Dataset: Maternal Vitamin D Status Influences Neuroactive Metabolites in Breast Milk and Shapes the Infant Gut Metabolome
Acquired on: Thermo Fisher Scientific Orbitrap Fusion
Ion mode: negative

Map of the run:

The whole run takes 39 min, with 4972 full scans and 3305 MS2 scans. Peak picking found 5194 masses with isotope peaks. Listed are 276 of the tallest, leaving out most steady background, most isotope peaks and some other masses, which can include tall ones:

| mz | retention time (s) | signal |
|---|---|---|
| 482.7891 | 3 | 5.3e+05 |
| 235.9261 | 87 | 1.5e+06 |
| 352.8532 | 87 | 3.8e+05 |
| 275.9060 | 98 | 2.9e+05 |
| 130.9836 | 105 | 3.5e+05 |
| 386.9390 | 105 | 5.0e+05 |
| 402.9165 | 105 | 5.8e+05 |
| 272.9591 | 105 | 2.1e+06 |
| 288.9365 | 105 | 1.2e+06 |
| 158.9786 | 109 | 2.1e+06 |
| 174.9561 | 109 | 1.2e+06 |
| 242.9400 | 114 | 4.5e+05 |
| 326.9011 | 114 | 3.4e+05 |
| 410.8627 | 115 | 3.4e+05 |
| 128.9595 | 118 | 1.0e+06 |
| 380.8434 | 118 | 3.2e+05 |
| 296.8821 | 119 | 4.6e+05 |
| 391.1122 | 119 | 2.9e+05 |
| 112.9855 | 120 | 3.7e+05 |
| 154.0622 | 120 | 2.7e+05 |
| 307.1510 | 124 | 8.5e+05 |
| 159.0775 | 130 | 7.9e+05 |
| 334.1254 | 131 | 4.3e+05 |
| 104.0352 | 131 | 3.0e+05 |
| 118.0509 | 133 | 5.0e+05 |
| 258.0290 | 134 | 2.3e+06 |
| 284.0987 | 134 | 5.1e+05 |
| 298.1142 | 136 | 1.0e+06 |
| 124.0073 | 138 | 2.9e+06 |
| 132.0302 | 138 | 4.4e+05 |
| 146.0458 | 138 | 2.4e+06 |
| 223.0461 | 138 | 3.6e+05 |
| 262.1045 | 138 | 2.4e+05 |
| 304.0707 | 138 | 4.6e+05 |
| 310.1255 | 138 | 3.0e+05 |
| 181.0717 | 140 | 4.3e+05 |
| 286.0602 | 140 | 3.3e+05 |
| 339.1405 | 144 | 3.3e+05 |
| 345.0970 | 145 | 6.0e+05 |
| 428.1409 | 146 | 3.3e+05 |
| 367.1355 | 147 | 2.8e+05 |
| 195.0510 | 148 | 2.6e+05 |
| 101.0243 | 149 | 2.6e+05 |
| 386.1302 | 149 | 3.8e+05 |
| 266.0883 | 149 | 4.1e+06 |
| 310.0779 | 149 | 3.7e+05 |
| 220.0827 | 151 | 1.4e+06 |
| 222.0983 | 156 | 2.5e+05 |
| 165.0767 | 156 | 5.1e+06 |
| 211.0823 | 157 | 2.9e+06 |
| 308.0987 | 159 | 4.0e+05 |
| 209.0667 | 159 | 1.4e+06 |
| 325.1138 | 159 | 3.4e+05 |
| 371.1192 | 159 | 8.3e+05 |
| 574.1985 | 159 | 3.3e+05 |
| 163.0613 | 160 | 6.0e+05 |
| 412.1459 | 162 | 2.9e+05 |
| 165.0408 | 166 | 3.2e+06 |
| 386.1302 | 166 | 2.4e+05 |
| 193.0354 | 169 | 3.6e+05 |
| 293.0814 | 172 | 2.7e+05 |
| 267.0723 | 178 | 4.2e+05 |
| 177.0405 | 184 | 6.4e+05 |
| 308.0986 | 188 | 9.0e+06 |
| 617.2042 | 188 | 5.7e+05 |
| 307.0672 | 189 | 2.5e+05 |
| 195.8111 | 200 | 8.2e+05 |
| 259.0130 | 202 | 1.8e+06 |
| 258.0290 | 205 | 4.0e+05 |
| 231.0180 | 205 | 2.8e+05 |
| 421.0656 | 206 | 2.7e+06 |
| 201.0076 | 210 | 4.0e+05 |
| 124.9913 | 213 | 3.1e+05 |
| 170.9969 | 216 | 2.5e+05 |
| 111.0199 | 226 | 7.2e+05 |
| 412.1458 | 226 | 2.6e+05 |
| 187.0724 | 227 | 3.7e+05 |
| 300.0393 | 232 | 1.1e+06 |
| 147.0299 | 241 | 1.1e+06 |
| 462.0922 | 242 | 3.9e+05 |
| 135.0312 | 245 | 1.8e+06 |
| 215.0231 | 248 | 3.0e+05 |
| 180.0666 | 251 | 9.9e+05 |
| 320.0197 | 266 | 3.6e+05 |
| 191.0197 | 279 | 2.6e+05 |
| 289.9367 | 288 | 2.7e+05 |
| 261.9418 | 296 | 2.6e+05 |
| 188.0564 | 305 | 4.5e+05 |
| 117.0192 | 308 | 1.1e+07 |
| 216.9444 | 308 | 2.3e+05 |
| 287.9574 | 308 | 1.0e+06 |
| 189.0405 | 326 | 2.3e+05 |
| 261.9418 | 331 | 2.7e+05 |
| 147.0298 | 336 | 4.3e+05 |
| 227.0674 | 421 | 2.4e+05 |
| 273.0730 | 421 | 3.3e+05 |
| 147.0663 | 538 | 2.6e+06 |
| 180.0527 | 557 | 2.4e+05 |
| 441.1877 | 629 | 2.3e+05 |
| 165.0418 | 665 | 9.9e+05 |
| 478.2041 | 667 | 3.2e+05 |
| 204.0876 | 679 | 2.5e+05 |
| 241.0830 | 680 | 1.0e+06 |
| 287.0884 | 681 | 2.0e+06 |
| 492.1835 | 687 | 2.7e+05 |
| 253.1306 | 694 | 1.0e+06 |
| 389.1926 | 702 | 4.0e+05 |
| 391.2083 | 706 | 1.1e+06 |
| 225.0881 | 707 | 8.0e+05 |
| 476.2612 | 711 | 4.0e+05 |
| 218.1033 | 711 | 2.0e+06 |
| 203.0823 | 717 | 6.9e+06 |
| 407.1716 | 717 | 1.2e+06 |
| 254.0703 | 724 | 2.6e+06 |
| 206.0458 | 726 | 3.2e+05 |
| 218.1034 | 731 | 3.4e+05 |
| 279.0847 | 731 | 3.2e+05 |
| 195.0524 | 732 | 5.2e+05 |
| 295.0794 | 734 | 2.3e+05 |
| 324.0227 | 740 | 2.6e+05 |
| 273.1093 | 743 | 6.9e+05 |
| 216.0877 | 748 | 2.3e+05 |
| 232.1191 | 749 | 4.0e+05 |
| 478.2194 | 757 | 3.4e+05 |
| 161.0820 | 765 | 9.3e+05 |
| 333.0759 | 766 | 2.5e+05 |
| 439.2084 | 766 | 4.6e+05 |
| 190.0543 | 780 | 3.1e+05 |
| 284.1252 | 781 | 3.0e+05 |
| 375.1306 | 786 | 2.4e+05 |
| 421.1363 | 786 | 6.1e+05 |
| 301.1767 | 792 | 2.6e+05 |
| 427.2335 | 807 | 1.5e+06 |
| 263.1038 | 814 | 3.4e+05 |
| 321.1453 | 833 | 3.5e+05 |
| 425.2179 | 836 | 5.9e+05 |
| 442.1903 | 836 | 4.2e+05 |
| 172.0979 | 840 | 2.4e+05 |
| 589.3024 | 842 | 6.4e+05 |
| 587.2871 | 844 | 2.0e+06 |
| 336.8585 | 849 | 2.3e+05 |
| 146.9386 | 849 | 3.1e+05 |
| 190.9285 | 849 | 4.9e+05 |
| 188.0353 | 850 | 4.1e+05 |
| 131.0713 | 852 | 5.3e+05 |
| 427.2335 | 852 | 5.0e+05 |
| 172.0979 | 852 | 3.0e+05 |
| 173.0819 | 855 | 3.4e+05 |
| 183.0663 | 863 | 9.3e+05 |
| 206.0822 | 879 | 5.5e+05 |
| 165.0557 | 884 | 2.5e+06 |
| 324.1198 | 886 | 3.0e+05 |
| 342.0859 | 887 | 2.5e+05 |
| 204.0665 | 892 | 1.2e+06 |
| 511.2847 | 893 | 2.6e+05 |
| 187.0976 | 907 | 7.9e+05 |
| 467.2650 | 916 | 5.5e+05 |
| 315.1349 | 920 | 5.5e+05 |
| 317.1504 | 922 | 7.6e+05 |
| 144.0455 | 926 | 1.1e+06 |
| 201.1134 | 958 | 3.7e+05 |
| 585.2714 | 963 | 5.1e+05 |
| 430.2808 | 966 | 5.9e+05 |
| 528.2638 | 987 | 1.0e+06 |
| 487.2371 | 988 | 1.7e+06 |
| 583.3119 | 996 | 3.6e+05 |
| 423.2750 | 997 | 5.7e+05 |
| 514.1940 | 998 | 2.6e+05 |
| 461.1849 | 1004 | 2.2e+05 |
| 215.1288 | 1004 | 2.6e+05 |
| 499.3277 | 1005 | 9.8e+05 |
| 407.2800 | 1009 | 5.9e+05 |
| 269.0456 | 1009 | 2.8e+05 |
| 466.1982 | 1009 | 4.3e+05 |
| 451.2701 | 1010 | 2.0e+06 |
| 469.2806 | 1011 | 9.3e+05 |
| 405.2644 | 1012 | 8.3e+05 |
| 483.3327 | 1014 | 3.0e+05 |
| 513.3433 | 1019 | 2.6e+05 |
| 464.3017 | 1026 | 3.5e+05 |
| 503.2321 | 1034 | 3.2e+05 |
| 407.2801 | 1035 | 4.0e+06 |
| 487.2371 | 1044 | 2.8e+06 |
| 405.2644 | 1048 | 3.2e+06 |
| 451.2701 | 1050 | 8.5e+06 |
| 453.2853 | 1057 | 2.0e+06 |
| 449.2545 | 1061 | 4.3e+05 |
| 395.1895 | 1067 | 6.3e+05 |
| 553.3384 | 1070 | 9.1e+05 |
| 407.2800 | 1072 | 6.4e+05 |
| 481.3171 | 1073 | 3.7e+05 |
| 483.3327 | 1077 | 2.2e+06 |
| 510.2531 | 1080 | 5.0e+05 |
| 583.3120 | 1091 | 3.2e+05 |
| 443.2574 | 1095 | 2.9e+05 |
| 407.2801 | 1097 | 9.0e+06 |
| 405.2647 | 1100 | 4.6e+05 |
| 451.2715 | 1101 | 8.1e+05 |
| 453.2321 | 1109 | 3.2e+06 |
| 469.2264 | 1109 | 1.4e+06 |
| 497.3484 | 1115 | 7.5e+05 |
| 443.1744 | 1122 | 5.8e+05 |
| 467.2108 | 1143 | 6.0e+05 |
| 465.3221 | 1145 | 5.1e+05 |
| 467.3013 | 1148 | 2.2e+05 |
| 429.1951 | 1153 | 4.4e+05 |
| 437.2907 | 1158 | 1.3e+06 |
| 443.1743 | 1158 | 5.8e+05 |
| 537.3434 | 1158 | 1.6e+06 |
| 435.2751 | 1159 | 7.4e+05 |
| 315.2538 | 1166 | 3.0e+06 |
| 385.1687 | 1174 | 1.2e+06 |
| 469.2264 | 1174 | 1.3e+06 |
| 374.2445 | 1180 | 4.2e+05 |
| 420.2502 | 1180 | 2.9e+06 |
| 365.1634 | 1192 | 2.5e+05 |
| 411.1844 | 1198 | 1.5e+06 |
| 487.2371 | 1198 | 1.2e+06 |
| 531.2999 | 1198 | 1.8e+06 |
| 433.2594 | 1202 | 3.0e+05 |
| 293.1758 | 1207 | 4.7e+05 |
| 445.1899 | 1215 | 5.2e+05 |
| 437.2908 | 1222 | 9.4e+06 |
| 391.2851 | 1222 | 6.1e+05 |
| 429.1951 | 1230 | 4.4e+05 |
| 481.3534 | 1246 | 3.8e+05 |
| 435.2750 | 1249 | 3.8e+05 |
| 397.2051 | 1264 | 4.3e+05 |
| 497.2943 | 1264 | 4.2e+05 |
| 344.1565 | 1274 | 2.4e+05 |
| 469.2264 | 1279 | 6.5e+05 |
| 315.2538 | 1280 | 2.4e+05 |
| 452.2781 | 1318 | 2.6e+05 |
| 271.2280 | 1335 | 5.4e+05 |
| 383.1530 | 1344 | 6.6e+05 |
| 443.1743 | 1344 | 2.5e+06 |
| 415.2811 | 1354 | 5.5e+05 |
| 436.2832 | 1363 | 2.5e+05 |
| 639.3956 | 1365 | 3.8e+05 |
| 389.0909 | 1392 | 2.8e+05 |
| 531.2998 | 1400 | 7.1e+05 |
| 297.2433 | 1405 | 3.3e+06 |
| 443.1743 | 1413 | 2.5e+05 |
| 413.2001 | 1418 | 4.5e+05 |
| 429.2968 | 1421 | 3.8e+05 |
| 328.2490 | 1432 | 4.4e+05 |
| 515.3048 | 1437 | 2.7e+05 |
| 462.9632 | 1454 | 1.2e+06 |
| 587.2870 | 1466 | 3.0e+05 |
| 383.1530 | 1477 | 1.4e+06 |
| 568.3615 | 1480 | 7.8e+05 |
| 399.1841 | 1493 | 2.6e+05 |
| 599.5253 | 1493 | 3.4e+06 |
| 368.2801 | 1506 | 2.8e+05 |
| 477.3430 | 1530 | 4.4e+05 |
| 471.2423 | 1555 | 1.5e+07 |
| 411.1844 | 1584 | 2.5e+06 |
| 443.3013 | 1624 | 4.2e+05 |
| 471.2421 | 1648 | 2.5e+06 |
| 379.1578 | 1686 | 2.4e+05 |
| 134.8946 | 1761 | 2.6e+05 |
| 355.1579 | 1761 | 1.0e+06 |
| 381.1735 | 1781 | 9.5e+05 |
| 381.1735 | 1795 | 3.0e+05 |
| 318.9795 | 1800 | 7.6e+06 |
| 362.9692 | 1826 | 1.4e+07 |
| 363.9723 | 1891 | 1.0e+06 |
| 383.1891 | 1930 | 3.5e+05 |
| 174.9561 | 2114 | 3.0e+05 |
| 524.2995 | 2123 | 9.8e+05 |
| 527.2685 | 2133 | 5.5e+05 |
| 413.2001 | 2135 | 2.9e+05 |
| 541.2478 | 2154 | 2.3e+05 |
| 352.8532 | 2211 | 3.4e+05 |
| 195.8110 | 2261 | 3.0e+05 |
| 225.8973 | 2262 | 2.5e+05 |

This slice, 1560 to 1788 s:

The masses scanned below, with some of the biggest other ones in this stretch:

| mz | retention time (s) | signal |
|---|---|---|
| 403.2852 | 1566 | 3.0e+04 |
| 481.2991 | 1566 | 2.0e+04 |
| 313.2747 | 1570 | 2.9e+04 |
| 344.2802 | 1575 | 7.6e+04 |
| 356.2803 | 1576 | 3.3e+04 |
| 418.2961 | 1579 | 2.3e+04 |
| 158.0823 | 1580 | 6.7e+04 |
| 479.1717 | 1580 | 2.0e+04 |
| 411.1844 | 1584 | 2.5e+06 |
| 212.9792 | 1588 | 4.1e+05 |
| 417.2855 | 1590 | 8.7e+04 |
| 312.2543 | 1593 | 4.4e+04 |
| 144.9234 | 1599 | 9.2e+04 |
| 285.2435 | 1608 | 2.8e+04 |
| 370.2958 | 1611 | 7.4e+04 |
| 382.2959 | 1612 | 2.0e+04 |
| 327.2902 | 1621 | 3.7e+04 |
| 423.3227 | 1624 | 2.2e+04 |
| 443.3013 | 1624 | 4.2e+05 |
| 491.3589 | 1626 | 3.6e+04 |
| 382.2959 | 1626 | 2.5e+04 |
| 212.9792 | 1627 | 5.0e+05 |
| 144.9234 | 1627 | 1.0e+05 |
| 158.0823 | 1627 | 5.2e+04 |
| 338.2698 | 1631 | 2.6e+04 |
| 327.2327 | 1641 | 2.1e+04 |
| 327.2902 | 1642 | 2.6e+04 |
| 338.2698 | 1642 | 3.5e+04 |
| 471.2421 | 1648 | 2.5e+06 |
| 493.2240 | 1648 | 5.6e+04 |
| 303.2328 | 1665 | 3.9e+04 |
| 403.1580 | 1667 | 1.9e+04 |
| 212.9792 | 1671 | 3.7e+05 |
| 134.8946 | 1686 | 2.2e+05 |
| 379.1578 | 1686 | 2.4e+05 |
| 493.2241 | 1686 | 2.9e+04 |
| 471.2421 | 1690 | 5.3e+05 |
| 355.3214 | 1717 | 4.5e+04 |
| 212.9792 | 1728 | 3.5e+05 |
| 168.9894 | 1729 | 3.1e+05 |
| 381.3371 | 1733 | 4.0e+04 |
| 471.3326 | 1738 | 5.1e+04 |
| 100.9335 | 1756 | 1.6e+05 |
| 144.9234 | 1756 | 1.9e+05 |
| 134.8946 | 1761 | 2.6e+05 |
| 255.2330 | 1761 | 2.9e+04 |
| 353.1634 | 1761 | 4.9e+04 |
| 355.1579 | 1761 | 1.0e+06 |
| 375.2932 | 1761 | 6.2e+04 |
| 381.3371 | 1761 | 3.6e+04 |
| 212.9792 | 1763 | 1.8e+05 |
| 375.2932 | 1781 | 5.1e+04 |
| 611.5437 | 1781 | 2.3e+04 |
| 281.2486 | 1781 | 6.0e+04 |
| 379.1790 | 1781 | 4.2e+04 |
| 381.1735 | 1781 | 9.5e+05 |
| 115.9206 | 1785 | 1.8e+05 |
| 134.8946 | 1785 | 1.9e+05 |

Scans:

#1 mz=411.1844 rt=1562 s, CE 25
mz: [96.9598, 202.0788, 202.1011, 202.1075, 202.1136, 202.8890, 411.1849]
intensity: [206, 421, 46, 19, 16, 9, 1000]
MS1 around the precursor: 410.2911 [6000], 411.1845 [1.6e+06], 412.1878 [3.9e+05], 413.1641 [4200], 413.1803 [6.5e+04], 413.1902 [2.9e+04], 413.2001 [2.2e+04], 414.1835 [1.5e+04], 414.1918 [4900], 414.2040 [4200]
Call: Candidate ion formulas, none certain: C21H31O6S- 0.31.

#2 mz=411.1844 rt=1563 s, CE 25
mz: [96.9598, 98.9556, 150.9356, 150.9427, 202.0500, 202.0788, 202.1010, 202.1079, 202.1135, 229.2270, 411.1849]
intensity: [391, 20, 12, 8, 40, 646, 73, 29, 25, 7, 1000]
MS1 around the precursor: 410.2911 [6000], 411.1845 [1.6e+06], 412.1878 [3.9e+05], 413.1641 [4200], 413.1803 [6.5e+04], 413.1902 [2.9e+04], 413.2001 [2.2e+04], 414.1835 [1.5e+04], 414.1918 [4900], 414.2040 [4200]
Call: Candidate ion formulas, none certain: C21H31O6S- 0.27.

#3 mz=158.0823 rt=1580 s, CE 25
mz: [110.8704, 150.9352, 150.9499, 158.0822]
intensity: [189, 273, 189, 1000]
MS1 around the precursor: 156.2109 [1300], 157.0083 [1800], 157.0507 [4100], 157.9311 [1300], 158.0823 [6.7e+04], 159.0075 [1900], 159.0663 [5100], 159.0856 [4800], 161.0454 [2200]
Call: Best ion formula, uncertain: C7H12NO3-.

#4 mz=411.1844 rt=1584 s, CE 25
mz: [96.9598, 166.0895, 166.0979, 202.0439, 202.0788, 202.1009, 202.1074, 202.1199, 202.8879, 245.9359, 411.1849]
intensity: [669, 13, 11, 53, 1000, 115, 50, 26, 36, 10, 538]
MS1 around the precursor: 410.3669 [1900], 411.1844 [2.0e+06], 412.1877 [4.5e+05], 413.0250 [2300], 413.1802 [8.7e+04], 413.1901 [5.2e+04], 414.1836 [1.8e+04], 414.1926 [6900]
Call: Candidate ion formulas, none certain: C21H31O6S- 0.29.

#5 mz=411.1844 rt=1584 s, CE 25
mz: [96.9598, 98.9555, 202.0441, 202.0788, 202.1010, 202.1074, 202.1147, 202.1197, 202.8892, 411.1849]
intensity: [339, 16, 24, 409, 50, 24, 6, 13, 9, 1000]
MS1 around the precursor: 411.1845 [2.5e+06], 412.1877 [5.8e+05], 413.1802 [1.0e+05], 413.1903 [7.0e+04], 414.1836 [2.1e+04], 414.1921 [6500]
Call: Candidate ion formulas, none certain: C21H31O6S- 0.34.

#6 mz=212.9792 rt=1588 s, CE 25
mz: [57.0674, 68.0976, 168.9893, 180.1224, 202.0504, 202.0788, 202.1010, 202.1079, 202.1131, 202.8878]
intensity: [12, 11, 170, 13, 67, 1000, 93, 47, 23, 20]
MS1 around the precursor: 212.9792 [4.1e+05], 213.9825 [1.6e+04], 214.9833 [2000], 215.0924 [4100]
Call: Ion formula C4F7O2-; adduct and structure open. Some main peaks are unassigned, so the spectrum may be mixed.

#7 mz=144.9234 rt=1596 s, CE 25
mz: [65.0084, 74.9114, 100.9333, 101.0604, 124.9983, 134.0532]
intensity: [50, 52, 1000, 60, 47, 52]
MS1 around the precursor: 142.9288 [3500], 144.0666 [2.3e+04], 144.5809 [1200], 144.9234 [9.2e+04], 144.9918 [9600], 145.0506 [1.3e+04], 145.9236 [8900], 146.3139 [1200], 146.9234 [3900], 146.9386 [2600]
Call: Likely inorganic or metal-containing ion. A better scan would help confirm this.

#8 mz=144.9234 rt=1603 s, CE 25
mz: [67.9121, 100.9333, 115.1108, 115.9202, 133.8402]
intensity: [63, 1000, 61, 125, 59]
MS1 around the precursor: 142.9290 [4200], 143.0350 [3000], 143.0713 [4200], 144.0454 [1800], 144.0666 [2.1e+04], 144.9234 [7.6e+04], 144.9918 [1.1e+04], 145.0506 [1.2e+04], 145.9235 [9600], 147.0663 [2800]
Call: Likely inorganic or metal-containing ion.

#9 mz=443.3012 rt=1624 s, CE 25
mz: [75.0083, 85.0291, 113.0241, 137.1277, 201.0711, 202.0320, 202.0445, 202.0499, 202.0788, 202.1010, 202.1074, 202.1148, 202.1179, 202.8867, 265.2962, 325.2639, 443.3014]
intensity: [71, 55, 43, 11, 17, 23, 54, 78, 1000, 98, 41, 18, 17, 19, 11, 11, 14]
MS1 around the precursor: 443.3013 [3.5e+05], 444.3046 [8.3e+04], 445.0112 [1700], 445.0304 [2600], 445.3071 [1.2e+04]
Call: No confident match or formula.

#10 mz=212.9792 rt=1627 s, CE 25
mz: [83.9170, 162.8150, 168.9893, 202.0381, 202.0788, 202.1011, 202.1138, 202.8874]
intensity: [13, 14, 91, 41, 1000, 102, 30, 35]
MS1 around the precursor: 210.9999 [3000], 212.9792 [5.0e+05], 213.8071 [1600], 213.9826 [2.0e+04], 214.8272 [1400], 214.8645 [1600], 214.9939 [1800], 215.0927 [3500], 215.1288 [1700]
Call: Ion formula C4F7O2-; adduct and structure open. Some main peaks are unassigned, so the spectrum may be mixed.

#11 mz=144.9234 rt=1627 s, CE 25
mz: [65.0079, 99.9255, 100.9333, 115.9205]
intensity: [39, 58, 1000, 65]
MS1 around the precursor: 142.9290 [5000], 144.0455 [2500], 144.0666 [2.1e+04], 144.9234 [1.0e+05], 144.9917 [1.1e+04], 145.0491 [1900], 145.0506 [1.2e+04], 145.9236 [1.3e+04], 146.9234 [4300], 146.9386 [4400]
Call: Likely inorganic or metal-containing ion.

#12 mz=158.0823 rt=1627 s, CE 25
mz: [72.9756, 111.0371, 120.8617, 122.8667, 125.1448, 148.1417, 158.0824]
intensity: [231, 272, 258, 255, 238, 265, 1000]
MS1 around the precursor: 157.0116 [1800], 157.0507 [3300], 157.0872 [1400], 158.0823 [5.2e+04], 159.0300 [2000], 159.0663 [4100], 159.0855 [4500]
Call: Best ion formula, uncertain: C7H12NO3-. Some main peaks are unassigned, so the spectrum may be mixed.

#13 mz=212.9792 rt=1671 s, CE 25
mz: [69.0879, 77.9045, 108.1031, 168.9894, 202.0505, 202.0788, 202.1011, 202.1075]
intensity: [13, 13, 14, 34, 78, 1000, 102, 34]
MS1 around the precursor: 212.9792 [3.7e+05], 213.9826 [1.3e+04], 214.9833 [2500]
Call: Ion formula C4F7O2-; adduct and structure open. Some main peaks are unassigned, so the spectrum may be mixed.

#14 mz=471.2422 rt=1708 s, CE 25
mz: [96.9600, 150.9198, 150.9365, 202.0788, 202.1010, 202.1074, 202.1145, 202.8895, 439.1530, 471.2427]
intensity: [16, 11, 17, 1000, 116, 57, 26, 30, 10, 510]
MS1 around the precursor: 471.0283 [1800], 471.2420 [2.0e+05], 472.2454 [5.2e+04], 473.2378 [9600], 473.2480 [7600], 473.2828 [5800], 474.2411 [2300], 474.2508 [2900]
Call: Best ion formula, uncertain: C24H39O7S-.
Candidates for C24H40O7S [M-H]-, with the chance of each: Chenodeoxycholic acid sulfate, CC(CCC(=O)O)C1CCC2C3C(OS(=O)(=O)O)CC4CC(O)CCC4(C)C3CCC12C (0.08); deoxycholic acid 12-sulfate, CC(CCC(=O)O)C1CCC2C3CCC4CC(O)CCC4(C)C3CC(OS(=O)(=O)O)C12C (0.07); deoxycholic acid sulfate, CC(CCC(=O)OS(=O)(=O)O)C1CCC2C3C(O)CC4CCCCC4(C)C3CC(O)C12C (0.05); CC(CCC(=O)O)C1CCC2C3CCC4CC(OS(=O)(=O)O)CCC4(C)C3CC(O)C12C (0.03); not listed (0.77)

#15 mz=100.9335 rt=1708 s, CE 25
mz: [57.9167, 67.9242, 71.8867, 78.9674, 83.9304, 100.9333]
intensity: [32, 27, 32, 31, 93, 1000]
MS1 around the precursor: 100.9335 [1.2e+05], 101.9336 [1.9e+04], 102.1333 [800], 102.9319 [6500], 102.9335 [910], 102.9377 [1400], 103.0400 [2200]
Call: Likely inorganic or metal-containing ion.

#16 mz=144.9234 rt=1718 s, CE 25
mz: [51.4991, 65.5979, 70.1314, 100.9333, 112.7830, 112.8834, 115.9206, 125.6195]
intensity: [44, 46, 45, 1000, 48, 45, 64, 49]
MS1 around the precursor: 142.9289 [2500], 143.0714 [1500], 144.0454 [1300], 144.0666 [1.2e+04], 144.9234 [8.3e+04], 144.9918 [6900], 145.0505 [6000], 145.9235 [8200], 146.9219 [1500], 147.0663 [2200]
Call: Likely inorganic or metal-containing ion. A better scan would help confirm this.

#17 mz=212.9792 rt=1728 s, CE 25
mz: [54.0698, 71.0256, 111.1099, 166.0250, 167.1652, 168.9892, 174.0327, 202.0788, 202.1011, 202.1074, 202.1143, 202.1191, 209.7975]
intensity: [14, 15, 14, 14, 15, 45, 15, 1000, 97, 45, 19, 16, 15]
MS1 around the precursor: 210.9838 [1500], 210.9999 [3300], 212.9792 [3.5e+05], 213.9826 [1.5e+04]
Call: Ion formula C4F7O2-; adduct and structure open. Some main peaks are unassigned, so the spectrum may be mixed.

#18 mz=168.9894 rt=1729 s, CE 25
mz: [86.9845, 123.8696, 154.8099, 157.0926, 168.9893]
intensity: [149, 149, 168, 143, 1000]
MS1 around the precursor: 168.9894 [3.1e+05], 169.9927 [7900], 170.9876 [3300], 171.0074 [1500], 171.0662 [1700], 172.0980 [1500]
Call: Likely inorganic or metal-containing ion. A better scan would help confirm this.

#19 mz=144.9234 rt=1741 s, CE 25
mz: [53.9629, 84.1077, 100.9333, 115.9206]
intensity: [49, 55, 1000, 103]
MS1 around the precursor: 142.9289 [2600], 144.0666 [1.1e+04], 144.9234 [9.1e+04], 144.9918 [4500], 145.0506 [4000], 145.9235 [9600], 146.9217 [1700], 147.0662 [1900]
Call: Likely inorganic or metal-containing ion.

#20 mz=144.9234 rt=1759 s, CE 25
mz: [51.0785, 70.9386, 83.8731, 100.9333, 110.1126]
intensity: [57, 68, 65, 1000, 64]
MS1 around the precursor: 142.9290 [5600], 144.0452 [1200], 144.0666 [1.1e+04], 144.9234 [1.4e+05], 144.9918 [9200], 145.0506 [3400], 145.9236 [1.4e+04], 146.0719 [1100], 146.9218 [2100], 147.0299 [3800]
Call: Likely inorganic or metal-containing ion.

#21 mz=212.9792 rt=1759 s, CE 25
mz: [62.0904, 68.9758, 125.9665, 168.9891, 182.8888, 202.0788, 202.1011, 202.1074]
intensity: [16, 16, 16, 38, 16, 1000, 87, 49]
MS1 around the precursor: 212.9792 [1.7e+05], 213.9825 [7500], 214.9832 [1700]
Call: Ion formula C4F7O2-; adduct and structure open. Some main peaks are unassigned, so the spectrum may be mixed.

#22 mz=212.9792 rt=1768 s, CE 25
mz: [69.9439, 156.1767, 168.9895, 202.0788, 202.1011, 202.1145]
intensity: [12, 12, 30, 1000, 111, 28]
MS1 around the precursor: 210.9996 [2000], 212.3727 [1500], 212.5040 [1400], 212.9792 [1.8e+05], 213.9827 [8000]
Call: Ion formula C4F7O2-; adduct and structure open. Some main peaks are unassigned, so the spectrum may be mixed.

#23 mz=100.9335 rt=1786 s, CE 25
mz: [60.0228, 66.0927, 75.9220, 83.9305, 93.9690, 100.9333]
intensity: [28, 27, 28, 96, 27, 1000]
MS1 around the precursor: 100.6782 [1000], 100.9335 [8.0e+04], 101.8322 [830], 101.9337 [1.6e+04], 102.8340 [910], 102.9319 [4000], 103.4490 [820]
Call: Likely inorganic or metal-containing ion.

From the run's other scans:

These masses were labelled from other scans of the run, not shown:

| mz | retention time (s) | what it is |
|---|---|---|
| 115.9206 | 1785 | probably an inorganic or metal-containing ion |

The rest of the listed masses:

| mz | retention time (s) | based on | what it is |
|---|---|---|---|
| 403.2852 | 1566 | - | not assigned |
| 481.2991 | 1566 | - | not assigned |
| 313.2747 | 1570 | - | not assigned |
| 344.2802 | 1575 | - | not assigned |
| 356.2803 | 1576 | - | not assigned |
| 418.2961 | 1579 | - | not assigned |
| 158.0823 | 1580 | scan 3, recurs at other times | tentatively C7H12NO3- (perhaps background, or a peak's tail) |
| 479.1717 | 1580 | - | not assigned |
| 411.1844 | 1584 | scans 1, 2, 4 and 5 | not assigned |
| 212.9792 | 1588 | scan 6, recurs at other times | probably C4F7O2- (the spectrum may be mixed) (perhaps background, or a peak's tail) |
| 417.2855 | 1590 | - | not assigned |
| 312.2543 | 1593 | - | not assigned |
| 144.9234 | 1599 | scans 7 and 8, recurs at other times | probably an inorganic or metal-containing ion (perhaps background, or a peak's tail) |
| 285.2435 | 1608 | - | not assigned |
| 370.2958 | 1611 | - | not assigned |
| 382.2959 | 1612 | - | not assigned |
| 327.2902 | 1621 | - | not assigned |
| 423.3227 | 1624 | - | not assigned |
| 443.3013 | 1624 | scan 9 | not assigned |
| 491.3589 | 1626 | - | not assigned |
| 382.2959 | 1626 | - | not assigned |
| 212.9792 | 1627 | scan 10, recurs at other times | probably C4F7O2- (the spectrum may be mixed) (perhaps background, or a peak's tail) |
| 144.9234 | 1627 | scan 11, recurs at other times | probably an inorganic or metal-containing ion (perhaps background, or a peak's tail) |
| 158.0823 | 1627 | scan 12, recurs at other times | tentatively C7H12NO3- (the spectrum may be mixed) (perhaps background, or a peak's tail) |
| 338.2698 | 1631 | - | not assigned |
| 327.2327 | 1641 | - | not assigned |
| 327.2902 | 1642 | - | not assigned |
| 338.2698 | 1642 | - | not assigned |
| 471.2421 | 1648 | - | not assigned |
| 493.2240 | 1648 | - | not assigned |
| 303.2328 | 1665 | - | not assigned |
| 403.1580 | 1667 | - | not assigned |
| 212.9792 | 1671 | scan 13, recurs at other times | probably C4F7O2- (the spectrum may be mixed) (perhaps background, or a peak's tail) |
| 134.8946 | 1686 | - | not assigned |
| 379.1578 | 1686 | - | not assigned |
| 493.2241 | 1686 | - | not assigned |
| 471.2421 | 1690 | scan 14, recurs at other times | tentatively C24H39O7S- (perhaps background, or a peak's tail) |
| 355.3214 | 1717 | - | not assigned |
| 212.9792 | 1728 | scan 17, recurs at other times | probably C4F7O2- (the spectrum may be mixed) (perhaps background, or a peak's tail) |
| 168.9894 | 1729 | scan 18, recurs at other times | probably an inorganic or metal-containing ion (perhaps background, or a peak's tail) |
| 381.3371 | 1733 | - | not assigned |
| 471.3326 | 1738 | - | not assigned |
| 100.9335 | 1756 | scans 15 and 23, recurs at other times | probably an inorganic or metal-containing ion (perhaps background, or a peak's tail) |
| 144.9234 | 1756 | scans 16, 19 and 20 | probably an inorganic or metal-containing ion |
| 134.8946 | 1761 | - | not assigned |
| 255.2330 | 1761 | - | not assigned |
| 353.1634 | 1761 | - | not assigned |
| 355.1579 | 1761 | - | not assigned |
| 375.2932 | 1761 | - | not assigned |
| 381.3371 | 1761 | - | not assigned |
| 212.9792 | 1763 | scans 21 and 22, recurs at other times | probably C4F7O2- (the spectrum may be mixed) (perhaps background, or a peak's tail) |
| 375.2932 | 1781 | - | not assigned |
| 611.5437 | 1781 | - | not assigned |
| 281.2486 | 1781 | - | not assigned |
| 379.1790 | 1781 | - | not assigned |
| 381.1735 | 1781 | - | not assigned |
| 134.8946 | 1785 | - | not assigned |